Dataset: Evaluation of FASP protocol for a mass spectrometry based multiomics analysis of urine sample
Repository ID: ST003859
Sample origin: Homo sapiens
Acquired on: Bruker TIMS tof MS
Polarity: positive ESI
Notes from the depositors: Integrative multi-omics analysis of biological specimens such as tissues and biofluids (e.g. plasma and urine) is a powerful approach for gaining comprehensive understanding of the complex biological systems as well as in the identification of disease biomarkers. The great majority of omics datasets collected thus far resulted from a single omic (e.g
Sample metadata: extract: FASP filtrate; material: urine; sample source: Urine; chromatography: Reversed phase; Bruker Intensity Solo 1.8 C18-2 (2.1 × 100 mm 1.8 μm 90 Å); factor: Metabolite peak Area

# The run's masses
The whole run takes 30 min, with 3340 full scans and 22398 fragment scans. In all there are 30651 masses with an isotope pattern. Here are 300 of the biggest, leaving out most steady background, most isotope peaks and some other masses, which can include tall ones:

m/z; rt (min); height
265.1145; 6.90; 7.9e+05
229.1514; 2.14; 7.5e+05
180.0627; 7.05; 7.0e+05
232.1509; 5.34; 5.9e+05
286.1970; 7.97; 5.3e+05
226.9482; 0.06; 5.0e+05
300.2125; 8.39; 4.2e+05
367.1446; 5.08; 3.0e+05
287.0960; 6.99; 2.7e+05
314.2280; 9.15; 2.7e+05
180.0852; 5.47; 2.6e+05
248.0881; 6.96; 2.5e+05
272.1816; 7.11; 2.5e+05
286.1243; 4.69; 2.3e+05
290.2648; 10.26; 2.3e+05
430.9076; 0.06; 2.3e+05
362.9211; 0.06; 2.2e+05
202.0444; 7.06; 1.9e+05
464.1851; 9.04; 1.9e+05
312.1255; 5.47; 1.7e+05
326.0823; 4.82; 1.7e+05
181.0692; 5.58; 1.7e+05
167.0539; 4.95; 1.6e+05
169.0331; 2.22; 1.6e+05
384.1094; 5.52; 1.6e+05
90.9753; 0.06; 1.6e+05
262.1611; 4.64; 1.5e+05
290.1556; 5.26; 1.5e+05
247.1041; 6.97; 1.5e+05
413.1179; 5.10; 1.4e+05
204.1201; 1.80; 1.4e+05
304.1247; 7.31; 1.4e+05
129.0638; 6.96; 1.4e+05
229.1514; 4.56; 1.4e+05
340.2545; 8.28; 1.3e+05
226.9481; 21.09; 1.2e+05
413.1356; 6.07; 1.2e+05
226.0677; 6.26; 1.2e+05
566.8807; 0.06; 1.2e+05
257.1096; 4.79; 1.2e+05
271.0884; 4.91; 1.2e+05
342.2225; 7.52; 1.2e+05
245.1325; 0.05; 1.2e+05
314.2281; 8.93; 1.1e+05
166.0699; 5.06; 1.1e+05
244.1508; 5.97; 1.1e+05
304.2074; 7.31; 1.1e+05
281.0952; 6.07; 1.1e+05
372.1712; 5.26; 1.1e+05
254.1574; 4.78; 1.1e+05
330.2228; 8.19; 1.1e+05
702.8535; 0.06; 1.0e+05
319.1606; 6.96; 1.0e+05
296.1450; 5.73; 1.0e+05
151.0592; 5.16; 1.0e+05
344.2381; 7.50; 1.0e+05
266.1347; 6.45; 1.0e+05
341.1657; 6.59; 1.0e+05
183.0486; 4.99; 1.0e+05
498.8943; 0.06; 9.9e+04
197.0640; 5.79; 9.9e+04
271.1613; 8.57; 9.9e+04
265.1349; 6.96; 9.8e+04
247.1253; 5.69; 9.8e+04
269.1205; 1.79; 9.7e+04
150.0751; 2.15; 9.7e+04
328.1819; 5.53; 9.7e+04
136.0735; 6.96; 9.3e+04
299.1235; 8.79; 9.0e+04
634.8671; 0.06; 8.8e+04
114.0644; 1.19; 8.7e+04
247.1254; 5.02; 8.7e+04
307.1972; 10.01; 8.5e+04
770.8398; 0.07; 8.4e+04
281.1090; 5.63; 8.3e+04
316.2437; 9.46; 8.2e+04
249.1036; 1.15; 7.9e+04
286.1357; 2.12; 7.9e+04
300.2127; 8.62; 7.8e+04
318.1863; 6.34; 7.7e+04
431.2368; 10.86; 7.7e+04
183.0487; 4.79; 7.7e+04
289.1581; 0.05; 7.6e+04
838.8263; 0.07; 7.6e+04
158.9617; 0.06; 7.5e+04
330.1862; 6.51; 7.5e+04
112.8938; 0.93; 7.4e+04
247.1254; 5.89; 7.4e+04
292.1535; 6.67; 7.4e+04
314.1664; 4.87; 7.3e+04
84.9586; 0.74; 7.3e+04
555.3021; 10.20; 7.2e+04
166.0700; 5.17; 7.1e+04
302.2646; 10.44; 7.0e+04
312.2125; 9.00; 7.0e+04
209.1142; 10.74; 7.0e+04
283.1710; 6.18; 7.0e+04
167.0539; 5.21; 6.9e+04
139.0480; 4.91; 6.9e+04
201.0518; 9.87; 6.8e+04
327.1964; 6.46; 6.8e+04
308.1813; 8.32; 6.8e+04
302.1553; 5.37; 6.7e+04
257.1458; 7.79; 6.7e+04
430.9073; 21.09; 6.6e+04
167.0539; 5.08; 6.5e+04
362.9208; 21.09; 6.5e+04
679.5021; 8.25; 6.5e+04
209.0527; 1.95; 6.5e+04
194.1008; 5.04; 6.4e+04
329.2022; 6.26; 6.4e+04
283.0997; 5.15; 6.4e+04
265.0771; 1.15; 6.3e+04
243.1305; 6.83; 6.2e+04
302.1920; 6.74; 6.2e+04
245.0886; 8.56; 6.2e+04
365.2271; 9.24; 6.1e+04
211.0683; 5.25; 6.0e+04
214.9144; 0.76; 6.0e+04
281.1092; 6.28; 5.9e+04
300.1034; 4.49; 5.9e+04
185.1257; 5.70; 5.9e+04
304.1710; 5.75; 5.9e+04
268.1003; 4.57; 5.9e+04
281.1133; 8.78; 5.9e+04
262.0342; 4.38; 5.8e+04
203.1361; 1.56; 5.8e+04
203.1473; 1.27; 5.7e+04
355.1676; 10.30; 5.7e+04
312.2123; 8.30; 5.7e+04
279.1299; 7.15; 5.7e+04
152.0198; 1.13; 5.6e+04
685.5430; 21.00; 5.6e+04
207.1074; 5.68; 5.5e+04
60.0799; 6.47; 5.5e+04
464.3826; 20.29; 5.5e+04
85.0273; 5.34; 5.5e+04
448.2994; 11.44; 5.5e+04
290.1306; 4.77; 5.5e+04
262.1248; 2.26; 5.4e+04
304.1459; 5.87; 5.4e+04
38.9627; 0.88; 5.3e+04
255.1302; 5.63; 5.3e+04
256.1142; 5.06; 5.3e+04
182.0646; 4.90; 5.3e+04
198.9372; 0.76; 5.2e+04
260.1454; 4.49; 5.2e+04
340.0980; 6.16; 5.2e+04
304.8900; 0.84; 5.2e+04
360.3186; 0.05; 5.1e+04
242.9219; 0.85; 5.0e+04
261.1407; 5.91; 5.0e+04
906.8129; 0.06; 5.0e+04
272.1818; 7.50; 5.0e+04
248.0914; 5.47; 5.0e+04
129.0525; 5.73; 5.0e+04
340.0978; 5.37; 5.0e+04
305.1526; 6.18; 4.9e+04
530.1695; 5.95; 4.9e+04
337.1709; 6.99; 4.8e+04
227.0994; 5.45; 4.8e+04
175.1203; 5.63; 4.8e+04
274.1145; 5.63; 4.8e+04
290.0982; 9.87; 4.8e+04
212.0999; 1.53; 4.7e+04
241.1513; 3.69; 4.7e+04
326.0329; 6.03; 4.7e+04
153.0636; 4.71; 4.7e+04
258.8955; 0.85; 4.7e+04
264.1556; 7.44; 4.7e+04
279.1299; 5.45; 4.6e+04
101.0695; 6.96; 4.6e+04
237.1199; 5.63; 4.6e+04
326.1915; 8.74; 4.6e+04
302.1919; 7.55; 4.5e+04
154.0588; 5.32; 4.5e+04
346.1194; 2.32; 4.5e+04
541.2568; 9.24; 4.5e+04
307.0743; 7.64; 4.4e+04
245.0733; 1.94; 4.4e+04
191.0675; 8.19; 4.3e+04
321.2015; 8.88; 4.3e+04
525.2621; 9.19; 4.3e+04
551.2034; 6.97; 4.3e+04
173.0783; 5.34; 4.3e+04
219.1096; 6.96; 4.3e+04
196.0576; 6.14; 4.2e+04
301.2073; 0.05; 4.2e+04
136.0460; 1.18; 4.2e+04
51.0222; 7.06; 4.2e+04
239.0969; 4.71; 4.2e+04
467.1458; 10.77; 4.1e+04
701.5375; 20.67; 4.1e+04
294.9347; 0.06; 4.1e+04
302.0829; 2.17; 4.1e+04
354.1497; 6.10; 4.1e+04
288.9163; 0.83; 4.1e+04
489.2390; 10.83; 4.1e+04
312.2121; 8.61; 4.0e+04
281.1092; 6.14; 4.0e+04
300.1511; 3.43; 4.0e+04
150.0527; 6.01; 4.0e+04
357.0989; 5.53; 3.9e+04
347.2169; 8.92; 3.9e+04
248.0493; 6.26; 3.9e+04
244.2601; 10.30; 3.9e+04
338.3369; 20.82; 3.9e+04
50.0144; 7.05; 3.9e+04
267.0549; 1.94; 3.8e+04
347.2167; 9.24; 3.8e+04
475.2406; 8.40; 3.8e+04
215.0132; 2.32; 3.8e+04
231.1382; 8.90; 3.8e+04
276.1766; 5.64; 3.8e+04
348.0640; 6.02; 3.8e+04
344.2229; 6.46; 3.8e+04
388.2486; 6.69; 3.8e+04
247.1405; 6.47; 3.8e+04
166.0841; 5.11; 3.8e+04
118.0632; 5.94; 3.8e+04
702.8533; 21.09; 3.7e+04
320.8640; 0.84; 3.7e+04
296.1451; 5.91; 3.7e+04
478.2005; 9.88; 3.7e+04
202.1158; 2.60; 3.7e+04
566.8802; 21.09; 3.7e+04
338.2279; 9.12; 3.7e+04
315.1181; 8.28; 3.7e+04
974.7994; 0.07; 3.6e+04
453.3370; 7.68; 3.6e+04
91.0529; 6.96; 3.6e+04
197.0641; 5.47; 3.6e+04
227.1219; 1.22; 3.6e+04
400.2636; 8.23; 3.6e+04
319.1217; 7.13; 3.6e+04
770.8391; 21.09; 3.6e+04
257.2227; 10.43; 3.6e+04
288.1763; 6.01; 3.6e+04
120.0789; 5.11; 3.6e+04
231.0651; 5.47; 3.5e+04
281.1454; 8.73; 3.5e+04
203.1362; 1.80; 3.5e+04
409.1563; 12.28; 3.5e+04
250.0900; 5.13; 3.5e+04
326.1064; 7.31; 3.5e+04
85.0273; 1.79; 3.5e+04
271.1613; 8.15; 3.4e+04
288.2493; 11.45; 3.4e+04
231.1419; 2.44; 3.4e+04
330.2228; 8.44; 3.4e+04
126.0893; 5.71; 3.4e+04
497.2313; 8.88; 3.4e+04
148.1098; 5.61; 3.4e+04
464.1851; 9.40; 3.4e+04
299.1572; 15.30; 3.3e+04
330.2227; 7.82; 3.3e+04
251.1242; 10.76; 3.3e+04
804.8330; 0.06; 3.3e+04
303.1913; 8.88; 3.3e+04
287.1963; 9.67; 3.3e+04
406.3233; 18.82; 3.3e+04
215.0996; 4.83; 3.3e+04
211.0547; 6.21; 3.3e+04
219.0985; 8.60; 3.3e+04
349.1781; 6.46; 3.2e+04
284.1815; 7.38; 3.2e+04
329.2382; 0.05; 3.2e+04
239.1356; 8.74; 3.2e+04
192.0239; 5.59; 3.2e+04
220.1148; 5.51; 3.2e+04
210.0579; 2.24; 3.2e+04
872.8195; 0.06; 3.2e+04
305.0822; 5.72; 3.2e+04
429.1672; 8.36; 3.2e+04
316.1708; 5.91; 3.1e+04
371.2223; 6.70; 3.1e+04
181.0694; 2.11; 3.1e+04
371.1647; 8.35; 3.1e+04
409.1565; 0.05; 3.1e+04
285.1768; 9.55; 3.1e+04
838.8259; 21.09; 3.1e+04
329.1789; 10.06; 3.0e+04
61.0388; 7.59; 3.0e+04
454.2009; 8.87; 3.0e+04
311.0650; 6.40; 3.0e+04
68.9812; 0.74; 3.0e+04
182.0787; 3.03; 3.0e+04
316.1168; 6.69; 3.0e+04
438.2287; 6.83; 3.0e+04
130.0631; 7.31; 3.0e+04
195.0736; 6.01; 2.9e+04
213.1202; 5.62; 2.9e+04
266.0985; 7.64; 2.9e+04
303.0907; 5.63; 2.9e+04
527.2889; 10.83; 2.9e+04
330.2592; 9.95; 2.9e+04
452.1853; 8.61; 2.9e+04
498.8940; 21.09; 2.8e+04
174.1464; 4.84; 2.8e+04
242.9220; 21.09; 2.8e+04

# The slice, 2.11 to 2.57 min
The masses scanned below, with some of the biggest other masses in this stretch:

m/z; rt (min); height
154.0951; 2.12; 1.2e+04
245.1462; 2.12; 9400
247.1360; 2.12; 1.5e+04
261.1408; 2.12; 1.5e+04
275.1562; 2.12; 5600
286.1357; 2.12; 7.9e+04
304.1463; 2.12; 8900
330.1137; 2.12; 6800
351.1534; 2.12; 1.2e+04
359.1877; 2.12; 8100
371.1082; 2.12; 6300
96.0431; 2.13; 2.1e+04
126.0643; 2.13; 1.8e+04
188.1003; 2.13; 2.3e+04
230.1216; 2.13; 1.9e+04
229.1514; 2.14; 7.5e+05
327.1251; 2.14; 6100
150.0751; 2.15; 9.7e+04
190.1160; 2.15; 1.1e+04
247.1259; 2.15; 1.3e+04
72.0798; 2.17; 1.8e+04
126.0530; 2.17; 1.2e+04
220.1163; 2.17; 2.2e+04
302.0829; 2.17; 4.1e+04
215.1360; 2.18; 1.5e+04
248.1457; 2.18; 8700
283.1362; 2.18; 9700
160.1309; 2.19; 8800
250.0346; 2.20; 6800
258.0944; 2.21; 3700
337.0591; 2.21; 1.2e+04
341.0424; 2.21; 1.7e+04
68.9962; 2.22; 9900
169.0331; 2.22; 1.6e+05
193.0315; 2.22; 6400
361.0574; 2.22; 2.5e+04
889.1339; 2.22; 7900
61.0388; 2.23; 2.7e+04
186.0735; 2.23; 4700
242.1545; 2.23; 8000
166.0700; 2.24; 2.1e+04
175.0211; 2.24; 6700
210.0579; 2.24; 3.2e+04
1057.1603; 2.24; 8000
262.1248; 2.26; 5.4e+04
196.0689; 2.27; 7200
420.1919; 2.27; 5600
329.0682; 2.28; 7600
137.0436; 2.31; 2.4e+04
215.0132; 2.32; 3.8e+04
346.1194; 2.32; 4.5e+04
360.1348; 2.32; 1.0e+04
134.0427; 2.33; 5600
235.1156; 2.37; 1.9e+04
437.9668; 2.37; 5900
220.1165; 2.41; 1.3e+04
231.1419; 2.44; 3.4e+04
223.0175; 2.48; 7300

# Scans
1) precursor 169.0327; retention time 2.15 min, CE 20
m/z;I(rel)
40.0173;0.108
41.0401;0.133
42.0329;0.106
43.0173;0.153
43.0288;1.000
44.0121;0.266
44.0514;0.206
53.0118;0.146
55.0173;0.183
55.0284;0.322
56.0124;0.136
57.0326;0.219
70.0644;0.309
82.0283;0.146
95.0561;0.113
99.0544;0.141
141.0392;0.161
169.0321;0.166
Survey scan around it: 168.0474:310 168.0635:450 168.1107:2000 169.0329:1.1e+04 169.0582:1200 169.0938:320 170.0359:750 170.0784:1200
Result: Likely Uric acid, O=c1[nH]c(=O)c2[nH]c(O)nc2[nH]1 (C5H4N4O3, [M+H]+). Likely class: Imidazopyrimidines. This scan alone may not settle the call.
Fragment ions: 40.0173 C2H2N+; 41.0401 C3H5+; 42.0329 C2H4N+; 43.0173 C2H3O+; 44.0121 CH2NO+; 53.0118 C2HN2+; 55.0173 C3H3O+; 55.0284 C2H3N2+; 56.0124 C2H2NO+; 57.0326 C3H5O+; 82.0283 C4H4NO+ (CHN3O2 lost); 141.0392 C4H5N4O2+ (CO lost)
Candidates for C5H4N4O3 [M+H]+, with the chance of each: Uric acid, O=c1[nH]c(=O)c2[nH]c(O)nc2[nH]1: 81%; none of these: 19%

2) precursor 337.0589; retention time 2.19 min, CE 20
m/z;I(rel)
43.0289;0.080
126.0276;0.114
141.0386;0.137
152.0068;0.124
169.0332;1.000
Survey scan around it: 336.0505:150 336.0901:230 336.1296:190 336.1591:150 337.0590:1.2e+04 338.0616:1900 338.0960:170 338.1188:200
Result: Appears at about the same time as scan 1, and the two masses fit one molecule, C5H4N4O3, as [M+H]+ there and [2M+H]+ here. That would make the ion C10H9N8O6+.

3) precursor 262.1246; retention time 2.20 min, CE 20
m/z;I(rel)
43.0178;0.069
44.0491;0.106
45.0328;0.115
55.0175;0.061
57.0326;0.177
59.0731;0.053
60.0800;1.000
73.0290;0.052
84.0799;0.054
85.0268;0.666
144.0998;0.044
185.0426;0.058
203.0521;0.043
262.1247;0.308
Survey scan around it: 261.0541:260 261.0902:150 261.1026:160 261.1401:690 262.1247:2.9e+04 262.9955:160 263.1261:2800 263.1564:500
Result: Tentatively the lipid CAR 4:1;O2 (C11H19NO6, [M+H]+).
Fragment ions: 43.0178 C2H3O+; 44.0491 C2H6N+; 45.0328 C2H5O+; 55.0175 C3H3O+; 57.0326 C3H5O+; 60.0800 C3H10N+; 73.0290 C3H5O2+; 84.0799 C5H10N+; 85.0268 C4H5O2+; 144.0998 C7H14NO2+; 185.0426 C8H9O5+; 203.0521 C8H11O6+ (C3H9N lost); 262.1247 C11H20NO6+ precursor

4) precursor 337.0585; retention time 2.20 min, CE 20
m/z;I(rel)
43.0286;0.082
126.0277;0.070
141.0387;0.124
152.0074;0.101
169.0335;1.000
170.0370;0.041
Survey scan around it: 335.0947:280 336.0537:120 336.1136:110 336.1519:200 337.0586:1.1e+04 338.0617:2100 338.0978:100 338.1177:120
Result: Appears at about the same time as scan 1, and together they fit one molecule, C5H4N4O3, as [M+H]+ there and [2M+H]+ here. That would make the ion C10H9N8O6+.

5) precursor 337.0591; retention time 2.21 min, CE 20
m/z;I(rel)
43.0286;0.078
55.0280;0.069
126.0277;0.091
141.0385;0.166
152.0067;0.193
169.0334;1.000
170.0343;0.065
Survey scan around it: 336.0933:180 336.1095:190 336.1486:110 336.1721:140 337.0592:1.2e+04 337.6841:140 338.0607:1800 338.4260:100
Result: Elutes with scan 1, and the two masses fit one molecule, C5H4N4O3, as [M+H]+ there and [2M+H]+ here. That would make the ion C10H9N8O6+.
Fragment ions: 55.0280 C2H3N2+

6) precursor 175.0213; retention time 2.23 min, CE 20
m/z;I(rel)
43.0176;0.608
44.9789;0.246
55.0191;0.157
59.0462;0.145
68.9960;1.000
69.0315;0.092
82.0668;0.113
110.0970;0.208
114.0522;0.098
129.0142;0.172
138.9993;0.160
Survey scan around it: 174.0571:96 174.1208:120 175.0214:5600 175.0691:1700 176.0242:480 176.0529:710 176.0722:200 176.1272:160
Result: Ion formula C6H7O6+; adduct and structure open. This ion alone may not settle the call.
Fragment ions: 43.0176 C2H3O+; 55.0191 C3H3O+; 68.9960 C3HO2+; 69.0315 C4H5O+

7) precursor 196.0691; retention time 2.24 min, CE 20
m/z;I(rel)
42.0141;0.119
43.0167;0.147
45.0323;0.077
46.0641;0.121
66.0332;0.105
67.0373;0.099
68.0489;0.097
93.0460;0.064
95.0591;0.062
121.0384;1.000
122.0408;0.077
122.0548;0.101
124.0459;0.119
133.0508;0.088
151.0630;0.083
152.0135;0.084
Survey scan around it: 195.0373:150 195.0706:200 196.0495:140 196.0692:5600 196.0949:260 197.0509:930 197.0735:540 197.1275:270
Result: C8H10N3O3+; most likely C8H9N3O3 as [M+H]+. No structure assigned. This scan alone may not settle the call.
Fragment ions: 43.0167 C2H3O+; 45.0323 C2H5O+; 66.0332 C4H4N+; 68.0489 C4H6N+; 93.0460 C5H5N2+; 95.0591 C5H7N2+; 121.0384 C6H5N2O+ (C2H5NO2 lost)
Candidates for C8H9N3O3 [M+H]+, with the chance of each: O=C(O)CNC(=O)C=Cc1cnc[nH]1 (in silico): 12%; none of these: 88%

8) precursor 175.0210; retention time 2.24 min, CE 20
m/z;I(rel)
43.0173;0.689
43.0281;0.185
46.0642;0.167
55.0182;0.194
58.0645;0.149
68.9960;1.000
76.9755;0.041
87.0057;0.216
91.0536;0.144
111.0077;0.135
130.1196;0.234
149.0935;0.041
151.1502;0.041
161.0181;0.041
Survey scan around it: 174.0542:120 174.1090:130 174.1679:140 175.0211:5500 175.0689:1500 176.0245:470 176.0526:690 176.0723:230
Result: Ion formula probably C6H7O6+.
Fragment ions: 43.0173 C2H3O+; 55.0182 C3H3O+; 68.9960 C3HO2+; 87.0057 C3H3O3+ (C3H4O3 lost); 111.0077 C5H3O3+ (CH2O2 + H2O lost)
Candidates for C6H6O6 [M+H]+, with the chance of each: 3,4-dihydroxyhexa-2,4-dienedioic acid, O=C(O)C=C(O)C(O)=CC(=O)O: 22%; Aconitic acid, O=C(O)C=C(CC(=O)O)C(=O)O: 10%; 2-acetyloxybut-2-enedioic acid, CC(=O)OC(=CC(=O)O)C(=O)O: 7%; none of these: 61%

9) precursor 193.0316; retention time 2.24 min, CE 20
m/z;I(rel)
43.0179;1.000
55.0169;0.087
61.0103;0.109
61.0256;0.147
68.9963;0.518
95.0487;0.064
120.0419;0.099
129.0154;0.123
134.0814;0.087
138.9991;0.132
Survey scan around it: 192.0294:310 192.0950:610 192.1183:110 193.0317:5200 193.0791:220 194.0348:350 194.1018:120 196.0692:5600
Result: Tentatively Citric acid, O=C(O)CC(O)(CC(=O)O)C(=O)O (C6H8O7, [M+H]+). Likely class: Carboxylic acids and derivatives.
Fragment ions: 43.0179 C2H3O+; 55.0169 C3H3O+; 68.9963 C3HO2+
Candidates for C6H8O7 [M+H]+, with the chance of each: Citric acid, O=C(O)CC(O)(CC(=O)O)C(=O)O: 54%; 2-[(3R)-3,5,5-trihydroxy-2-oxooxolan-3-yl]acetic acid, O=C(O)CC1(O)CC(O)(O)OC1=O: 8%; 2-(dioxiran-3-ylmethyl)-2-hydroxybutanedioic acid, O=C(O)CC(O)(CC1OO1)C(=O)O: 8%; 2-(1-hydroperoxyethenyl)-2-hydroxybutanedioic acid, C=C(OO)C(O)(CC(=O)O)C(=O)O: 4%; none of these: 26%

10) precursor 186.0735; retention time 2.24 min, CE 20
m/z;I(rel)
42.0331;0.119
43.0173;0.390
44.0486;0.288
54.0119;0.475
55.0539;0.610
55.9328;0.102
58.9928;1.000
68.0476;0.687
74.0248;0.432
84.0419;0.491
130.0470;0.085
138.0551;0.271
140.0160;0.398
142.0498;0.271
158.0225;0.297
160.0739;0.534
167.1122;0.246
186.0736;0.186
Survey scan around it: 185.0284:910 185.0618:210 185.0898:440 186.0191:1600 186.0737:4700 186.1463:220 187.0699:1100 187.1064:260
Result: Low-mass fragments fit 74.0248 C2H4NO2+, 55.0539 C4H7+, 44.0486 C2H6N+, 43.0173 C2H3O+, 42.0331 C2H4N+.

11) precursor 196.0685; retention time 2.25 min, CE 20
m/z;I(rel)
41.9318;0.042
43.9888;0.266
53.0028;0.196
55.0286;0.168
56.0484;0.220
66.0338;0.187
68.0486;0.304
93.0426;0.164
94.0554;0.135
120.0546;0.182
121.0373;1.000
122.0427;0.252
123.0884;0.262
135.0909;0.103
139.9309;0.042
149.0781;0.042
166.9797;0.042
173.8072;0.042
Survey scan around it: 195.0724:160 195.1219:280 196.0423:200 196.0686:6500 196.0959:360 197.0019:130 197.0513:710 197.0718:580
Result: Ion formula probably C8H10N3O3+. This scan alone may not settle the call.
Fragment ions: 53.0028 C3HO+; 55.0286 C2H3N2+; 56.0484 C3H6N+; 66.0338 C4H4N+; 68.0486 C4H6N+; 93.0426 C5H5N2+; 120.0546 C6H6N3+ (C2H4O3 lost); 121.0373 C6H5N2O+ (C2H5NO2 lost)

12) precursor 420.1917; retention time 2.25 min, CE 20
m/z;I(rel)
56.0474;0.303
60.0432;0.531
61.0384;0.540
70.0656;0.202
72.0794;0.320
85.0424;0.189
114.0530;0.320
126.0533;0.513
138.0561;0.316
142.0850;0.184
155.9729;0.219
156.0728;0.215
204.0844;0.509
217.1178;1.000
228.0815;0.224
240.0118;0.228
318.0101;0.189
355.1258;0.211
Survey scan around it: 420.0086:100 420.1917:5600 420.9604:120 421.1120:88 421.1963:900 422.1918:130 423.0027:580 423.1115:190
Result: C17H30N3O9+; most likely C17H29N3O9 as [M+H]+. No structure assigned. Likely class: Organooxygen compounds. This scan alone may not settle the call.
Fragment ions: 56.0474 C3H6N+; 60.0432 C2H6NO+; 70.0656 C4H8N+; 72.0794 C4H10N+; 114.0530 C5H8NO2+; 126.0533 C6H8NO2+; 138.0561 C7H8NO2+; 142.0850 C7H12NO2+; 204.0844 C8H14NO5+; 217.1178 C9H17N2O4+
Candidates for C17H29N3O9 [M+H]+, with the chance of each: CC(=O)NC1C(OC(C)C(N)C(=O)N2CCCC2C(=O)O)OC(CO)C(O)C1O (in silico): 18%; none of these: 82%

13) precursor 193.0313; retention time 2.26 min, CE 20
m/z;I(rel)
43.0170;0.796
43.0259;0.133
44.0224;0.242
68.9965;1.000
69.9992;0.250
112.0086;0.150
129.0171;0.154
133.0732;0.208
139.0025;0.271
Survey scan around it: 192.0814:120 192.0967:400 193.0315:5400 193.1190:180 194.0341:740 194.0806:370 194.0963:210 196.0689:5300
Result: Likely Citric acid, O=C(O)CC(O)(CC(=O)O)C(=O)O or a close isomer (C6H8O7, [M+H]+). Likely class: Carboxylic acids and derivatives. This scan alone may not settle the call.
Fragment ions: 43.0170 C2H3O+; 68.9965 C3HO2+; 129.0171 C5H5O4+ (CH2O2 + H2O lost)
Candidates for C6H8O7 [M+H]+, with the chance of each: Citric acid, O=C(O)CC(O)(CC(=O)O)C(=O)O: 39%; none of these: 61%

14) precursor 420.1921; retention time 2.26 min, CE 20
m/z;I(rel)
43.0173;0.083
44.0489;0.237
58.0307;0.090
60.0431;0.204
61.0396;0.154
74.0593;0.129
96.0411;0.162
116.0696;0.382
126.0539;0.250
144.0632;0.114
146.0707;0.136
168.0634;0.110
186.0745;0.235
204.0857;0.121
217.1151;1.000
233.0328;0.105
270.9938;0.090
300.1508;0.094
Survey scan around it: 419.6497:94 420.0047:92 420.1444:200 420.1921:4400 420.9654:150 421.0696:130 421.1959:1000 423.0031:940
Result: C17H30N3O9+; most likely C17H29N3O9 as [M+H]+. No structure assigned.
Fragment ions: 43.0173 C2H3O+; 44.0489 C2H6N+; 60.0431 C2H6NO+; 74.0593 C3H8NO+; 116.0696 C5H10NO2+; 126.0539 C6H8NO2+; 144.0632 C6H10NO3+; 146.0707 C8H8N3+; 168.0634 C8H10NO3+; 186.0745 C8H12NO4+; 204.0857 C8H14NO5+; 217.1151 C9H17N2O4+
Candidates for C17H29N3O9 [M+H]+, with the chance of each: CC(=O)NC1C(OC(C)C(N)C(=O)N2CCCC2C(=O)O)OC(CO)C(O)C1O (in silico): 20%; none of these: 80%

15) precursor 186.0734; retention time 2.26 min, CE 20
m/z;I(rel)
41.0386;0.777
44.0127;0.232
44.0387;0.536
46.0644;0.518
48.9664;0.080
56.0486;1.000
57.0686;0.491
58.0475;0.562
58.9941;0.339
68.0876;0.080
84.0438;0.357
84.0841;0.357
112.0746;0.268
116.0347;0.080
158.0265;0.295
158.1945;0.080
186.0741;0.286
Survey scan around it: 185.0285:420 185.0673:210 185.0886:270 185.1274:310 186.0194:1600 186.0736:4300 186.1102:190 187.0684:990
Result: Neutral losses: C2H2O3 to 112.0746. Low-mass fragments fit 57.0686 C4H9+, 56.0486 C3H6N+, 46.0644 C2H8N+, 41.0386 C3H5+.

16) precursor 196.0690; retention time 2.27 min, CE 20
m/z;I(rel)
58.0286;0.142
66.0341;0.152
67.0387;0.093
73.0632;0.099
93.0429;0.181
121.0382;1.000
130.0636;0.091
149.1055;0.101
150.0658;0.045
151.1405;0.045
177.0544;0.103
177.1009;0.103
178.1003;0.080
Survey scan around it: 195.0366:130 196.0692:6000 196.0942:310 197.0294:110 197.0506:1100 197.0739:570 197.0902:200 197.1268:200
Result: Ion formula probably C8H10N3O3+.
Fragment ions: 58.0286 C2H4NO+; 66.0341 C4H4N+; 93.0429 C5H5N2+; 121.0382 C6H5N2O+ (C2H5NO2 lost); 150.0658 C7H8N3O+ (CH2O2 lost)
Candidates for C8H9N3O3 [M+H]+, with the chance of each: O=C(O)CNC(=O)C=Cc1cnc[nH]1 (in silico): 14%; none of these: 86%

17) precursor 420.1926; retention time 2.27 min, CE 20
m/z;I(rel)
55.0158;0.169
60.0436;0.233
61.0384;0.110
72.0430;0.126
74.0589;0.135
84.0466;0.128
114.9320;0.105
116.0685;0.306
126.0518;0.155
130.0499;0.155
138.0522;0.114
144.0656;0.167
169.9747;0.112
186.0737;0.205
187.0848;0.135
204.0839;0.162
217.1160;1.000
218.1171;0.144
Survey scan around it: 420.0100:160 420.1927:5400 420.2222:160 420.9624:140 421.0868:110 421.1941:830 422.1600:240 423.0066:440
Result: C17H30N3O9+; most likely C17H29N3O9 as [M+H]+. No structure assigned. Likely class: Organooxygen compounds. This scan alone may not settle the call.
Fragment ions: 60.0436 C2H6NO+; 72.0430 C3H6NO+; 74.0589 C3H8NO+; 116.0685 C5H10NO2+; 130.0499 C5H8NO3+; 144.0656 C6H10NO3+; 186.0737 C8H12NO4+; 187.0848 C11H11N2O+; 204.0839 C8H14NO5+; 217.1160 C9H17N2O4+
Candidates for C17H29N3O9 [M+H]+, with the chance of each: CC(=O)NC1C(OC(C)C(N)C(=O)N2CCCC2C(=O)O)OC(CO)C(O)C1O (in silico): 18%; none of these: 82%

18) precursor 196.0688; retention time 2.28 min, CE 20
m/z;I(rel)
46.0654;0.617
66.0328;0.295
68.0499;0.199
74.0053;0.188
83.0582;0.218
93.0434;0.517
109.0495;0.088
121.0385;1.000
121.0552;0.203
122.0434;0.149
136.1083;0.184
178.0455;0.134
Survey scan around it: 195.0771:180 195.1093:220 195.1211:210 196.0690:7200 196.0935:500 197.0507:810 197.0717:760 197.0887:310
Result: Ion formula probably C8H10N3O3+. This scan alone may not settle the call.
Fragment ions: 66.0328 C4H4N+; 68.0499 C4H6N+; 83.0582 C4H7N2+; 93.0434 C5H5N2+; 121.0385 C6H5N2O+ (C2H5NO2 lost)

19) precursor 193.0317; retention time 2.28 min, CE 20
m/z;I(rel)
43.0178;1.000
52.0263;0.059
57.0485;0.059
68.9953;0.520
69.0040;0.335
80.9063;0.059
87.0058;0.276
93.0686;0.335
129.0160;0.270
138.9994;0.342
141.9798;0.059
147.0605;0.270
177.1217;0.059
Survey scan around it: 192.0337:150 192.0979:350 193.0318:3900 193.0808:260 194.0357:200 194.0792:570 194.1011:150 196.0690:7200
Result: [M+H]+ of C6H8O7; a weak lead is Citric acid, O=C(O)CC(O)(CC(=O)O)C(=O)O or something close to it. Likely class: Carboxylic acids and derivatives.
Fragment ions: 43.0178 C2H3O+; 68.9953 C3HO2+; 87.0058 C3H3O3+; 129.0160 C5H5O4+ (CH2O2 + H2O lost)
Candidates for C6H8O7 [M+H]+, with the chance of each: Citric acid, O=C(O)CC(O)(CC(=O)O)C(=O)O: 43%; none of these: 57%

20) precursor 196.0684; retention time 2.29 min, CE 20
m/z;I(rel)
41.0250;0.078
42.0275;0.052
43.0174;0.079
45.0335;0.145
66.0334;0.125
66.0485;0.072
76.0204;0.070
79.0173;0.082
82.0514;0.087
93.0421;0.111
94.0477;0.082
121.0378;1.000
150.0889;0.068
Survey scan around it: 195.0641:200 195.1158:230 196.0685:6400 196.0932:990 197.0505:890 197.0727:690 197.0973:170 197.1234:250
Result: C8H10N3O3+; most likely C8H9N3O3 as [M+H]+. No structure assigned. This scan alone may not settle the call.
Fragment ions: 43.0174 C2H3O+; 45.0335 C2H5O+; 66.0334 C4H4N+; 79.0173 C5H3O+; 121.0378 C6H5N2O+ (C2H5NO2 lost)
Candidates for C8H9N3O3 [M+H]+, with the chance of each: O=C(O)CNC(=O)C=Cc1cnc[nH]1 (in silico): 12%; none of these: 88%

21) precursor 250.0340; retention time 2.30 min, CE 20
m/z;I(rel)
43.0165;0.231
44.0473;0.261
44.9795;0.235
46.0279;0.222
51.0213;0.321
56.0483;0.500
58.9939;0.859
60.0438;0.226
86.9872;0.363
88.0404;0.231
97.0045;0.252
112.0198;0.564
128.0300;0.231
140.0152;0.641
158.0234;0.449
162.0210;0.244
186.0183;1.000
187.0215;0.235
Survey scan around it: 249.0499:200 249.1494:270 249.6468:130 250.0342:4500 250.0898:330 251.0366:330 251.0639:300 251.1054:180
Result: Ion formula probably C8H12NO6S+. This scan alone may not settle the call.
Fragment ions: 43.0165 C2H3O+; 44.9795 CHS+; 46.0279 CH4NO+; 51.0213 C4H3+; 56.0483 C3H6N+; 58.9939 C2H3S+; 60.0438 C2H6NO+; 88.0404 C3H6NO2+; 112.0198 C5H6NS+; 140.0152 C6H6NOS+; 162.0210 C5H8NO3S+ (C3H4O3 lost)

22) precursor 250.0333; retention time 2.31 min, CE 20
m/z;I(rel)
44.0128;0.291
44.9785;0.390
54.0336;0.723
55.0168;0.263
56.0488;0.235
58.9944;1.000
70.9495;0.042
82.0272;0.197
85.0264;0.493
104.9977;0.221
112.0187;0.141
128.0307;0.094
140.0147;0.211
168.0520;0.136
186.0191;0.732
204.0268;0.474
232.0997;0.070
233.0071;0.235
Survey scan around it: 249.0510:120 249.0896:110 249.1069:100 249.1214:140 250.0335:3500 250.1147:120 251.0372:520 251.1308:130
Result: Ion formula probably C8H12NO6S+. This scan alone may not settle the call.
Fragment ions: 44.0128 CH2NO+; 44.9785 CHS+; 54.0336 C3H4N+; 55.0168 C3H3O+; 56.0488 C3H6N+; 58.9944 C2H3S+; 82.0272 C4H4NO+; 85.0264 C4H5O2+; 140.0147 C6H6NOS+

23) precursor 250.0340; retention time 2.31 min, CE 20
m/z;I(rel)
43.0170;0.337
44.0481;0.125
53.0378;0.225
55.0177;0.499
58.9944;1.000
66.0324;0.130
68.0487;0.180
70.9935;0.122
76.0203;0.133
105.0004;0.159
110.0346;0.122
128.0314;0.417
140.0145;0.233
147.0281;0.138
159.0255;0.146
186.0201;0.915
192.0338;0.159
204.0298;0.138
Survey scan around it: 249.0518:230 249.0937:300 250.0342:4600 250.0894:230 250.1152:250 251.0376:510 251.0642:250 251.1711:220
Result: Ion formula probably C8H12NO6S+. This scan alone may not settle the call.
Fragment ions: 43.0170 C2H3O+; 44.0481 C2H6N+; 53.0378 C4H5+; 55.0177 C3H3O+; 58.9944 C2H3S+; 66.0324 C4H4N+; 68.0487 C4H6N+; 70.9935 C3H3S+; 76.0203 C2H6NS+; 105.0004 C3H5O2S+; 140.0145 C6H6NOS+; 147.0281 C5H7O5+; 186.0201 C7H8NO3S+ (CH2O2 + H2O lost); 192.0338 C6H10NO4S+ (C2H2O2 lost); 204.0298 C7H10NO4S+ (CH2O2 lost)

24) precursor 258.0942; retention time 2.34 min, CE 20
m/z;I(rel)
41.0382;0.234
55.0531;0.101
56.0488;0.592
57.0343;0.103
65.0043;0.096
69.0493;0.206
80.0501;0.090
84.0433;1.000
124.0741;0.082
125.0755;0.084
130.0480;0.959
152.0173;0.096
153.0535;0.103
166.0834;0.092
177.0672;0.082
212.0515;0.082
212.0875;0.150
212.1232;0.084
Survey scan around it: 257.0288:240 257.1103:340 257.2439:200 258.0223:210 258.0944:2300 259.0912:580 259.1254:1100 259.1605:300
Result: Neutral losses: CH2O2 to 212.0875. Low-mass fragments fit 80.0501 C5H6N+, 57.0343 C3H5O+, 56.0488 C3H6N+, 55.0531 C4H7+, 41.0382 C3H5+. Ranked ion formulas (unconfirmed): C9H17NNaO6+ 0.10.

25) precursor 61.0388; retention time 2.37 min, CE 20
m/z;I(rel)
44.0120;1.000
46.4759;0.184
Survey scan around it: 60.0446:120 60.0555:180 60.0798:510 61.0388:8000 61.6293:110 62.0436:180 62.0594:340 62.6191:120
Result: Tentatively Urea, NC(N)=O (CH4N2O, [M+H]+). This scan alone may not settle the call.
Fragment ions: 44.0120 CH2NO+ (NH3 lost)
Candidates for CH4N2O [M+H]+, with the chance of each: Urea, NC(N)=O: 52%; Formylhydrazine, NNC=O: 3%; none of these: 45%

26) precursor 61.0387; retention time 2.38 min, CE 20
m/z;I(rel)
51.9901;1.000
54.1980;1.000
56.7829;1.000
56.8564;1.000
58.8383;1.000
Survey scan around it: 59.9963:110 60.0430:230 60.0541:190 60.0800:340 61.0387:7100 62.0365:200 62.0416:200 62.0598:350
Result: Ion formula CH5N2O+; adduct and structure open. This scan alone may not settle the call. Some main peaks are unassigned, so the spectrum may be mixed.

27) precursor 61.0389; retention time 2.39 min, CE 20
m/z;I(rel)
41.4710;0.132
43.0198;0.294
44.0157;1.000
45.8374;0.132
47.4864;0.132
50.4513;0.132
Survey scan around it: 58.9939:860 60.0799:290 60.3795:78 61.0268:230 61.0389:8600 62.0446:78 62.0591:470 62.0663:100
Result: Ion formula CH5N2O+; adduct and structure open. This scan alone may not settle the call.

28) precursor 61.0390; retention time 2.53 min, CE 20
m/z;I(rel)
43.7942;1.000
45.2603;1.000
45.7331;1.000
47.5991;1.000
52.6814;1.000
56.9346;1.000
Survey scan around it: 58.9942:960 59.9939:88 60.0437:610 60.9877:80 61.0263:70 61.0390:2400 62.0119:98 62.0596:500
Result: Ion formula CH5N2O+; adduct and structure open. This scan alone may not settle the call. Some main peaks are unassigned, so the spectrum may be mixed.

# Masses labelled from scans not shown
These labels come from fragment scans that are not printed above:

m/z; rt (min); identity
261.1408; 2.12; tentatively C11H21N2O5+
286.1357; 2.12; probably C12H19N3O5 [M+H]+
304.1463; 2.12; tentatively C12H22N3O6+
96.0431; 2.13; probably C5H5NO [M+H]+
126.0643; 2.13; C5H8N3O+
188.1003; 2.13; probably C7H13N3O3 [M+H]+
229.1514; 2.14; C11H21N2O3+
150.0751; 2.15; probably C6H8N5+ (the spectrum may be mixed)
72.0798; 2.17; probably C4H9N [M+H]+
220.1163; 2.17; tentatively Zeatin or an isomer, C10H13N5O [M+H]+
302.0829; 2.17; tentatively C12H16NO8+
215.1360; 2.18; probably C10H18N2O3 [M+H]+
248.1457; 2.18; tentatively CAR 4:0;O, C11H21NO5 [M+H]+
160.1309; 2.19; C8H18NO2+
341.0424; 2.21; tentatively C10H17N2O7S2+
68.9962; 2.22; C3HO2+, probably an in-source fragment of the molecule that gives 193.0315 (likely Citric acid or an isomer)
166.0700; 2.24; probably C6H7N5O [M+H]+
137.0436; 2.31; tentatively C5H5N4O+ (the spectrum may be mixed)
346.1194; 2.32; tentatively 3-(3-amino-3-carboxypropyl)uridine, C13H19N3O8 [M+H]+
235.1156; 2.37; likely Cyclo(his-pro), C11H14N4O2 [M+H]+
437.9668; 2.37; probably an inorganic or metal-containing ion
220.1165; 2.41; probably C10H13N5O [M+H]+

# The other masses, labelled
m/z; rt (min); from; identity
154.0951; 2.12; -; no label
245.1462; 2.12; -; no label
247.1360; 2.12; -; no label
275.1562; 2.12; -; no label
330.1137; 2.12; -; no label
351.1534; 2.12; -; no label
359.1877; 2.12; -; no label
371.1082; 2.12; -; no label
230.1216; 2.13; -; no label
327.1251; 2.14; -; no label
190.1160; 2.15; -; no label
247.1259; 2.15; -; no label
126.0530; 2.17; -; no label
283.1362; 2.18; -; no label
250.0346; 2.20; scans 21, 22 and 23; tentatively C8H12NO6S+
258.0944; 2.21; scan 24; no label
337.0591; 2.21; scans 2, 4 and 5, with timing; probably [2M+H]+ of the molecule that gives 169.0331 (likely Uric acid)
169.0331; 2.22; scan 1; likely Uric acid, C5H4N4O3 [M+H]+
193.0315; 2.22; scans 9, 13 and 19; likely Citric acid or an isomer, C6H8O7 [M+H]+
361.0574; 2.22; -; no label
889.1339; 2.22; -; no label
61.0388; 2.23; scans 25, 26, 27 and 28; tentatively Urea, CH4N2O [M+H]+
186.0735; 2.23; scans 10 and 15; no label
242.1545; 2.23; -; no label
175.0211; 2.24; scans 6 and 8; probably C6H7O6+
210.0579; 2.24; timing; probably [M+NH4]+ of the molecule that gives 193.0315 (likely Citric acid or an isomer)
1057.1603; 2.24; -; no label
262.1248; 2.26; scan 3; tentatively CAR 4:1;O2, C11H19NO6 [M+H]+
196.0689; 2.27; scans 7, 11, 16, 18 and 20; probably C8H9N3O3 [M+H]+
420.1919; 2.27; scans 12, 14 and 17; probably C17H29N3O9 [M+H]+
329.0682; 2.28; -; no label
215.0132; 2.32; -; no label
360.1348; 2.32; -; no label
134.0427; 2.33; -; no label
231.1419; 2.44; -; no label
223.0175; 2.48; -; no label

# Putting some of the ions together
- At 2.22 min, 2 masses probably come from one molecule, likely Uric acid (C5H4N4O3): 169.0331 [M+H]+ and 337.0591 [2M+H]+.
- At 2.22 min, 3 masses probably come from one molecule, likely Citric acid or an isomer (C6H8O7): 193.0315 [M+H]+, 210.0579 [M+NH4]+ and 68.9962 fragment.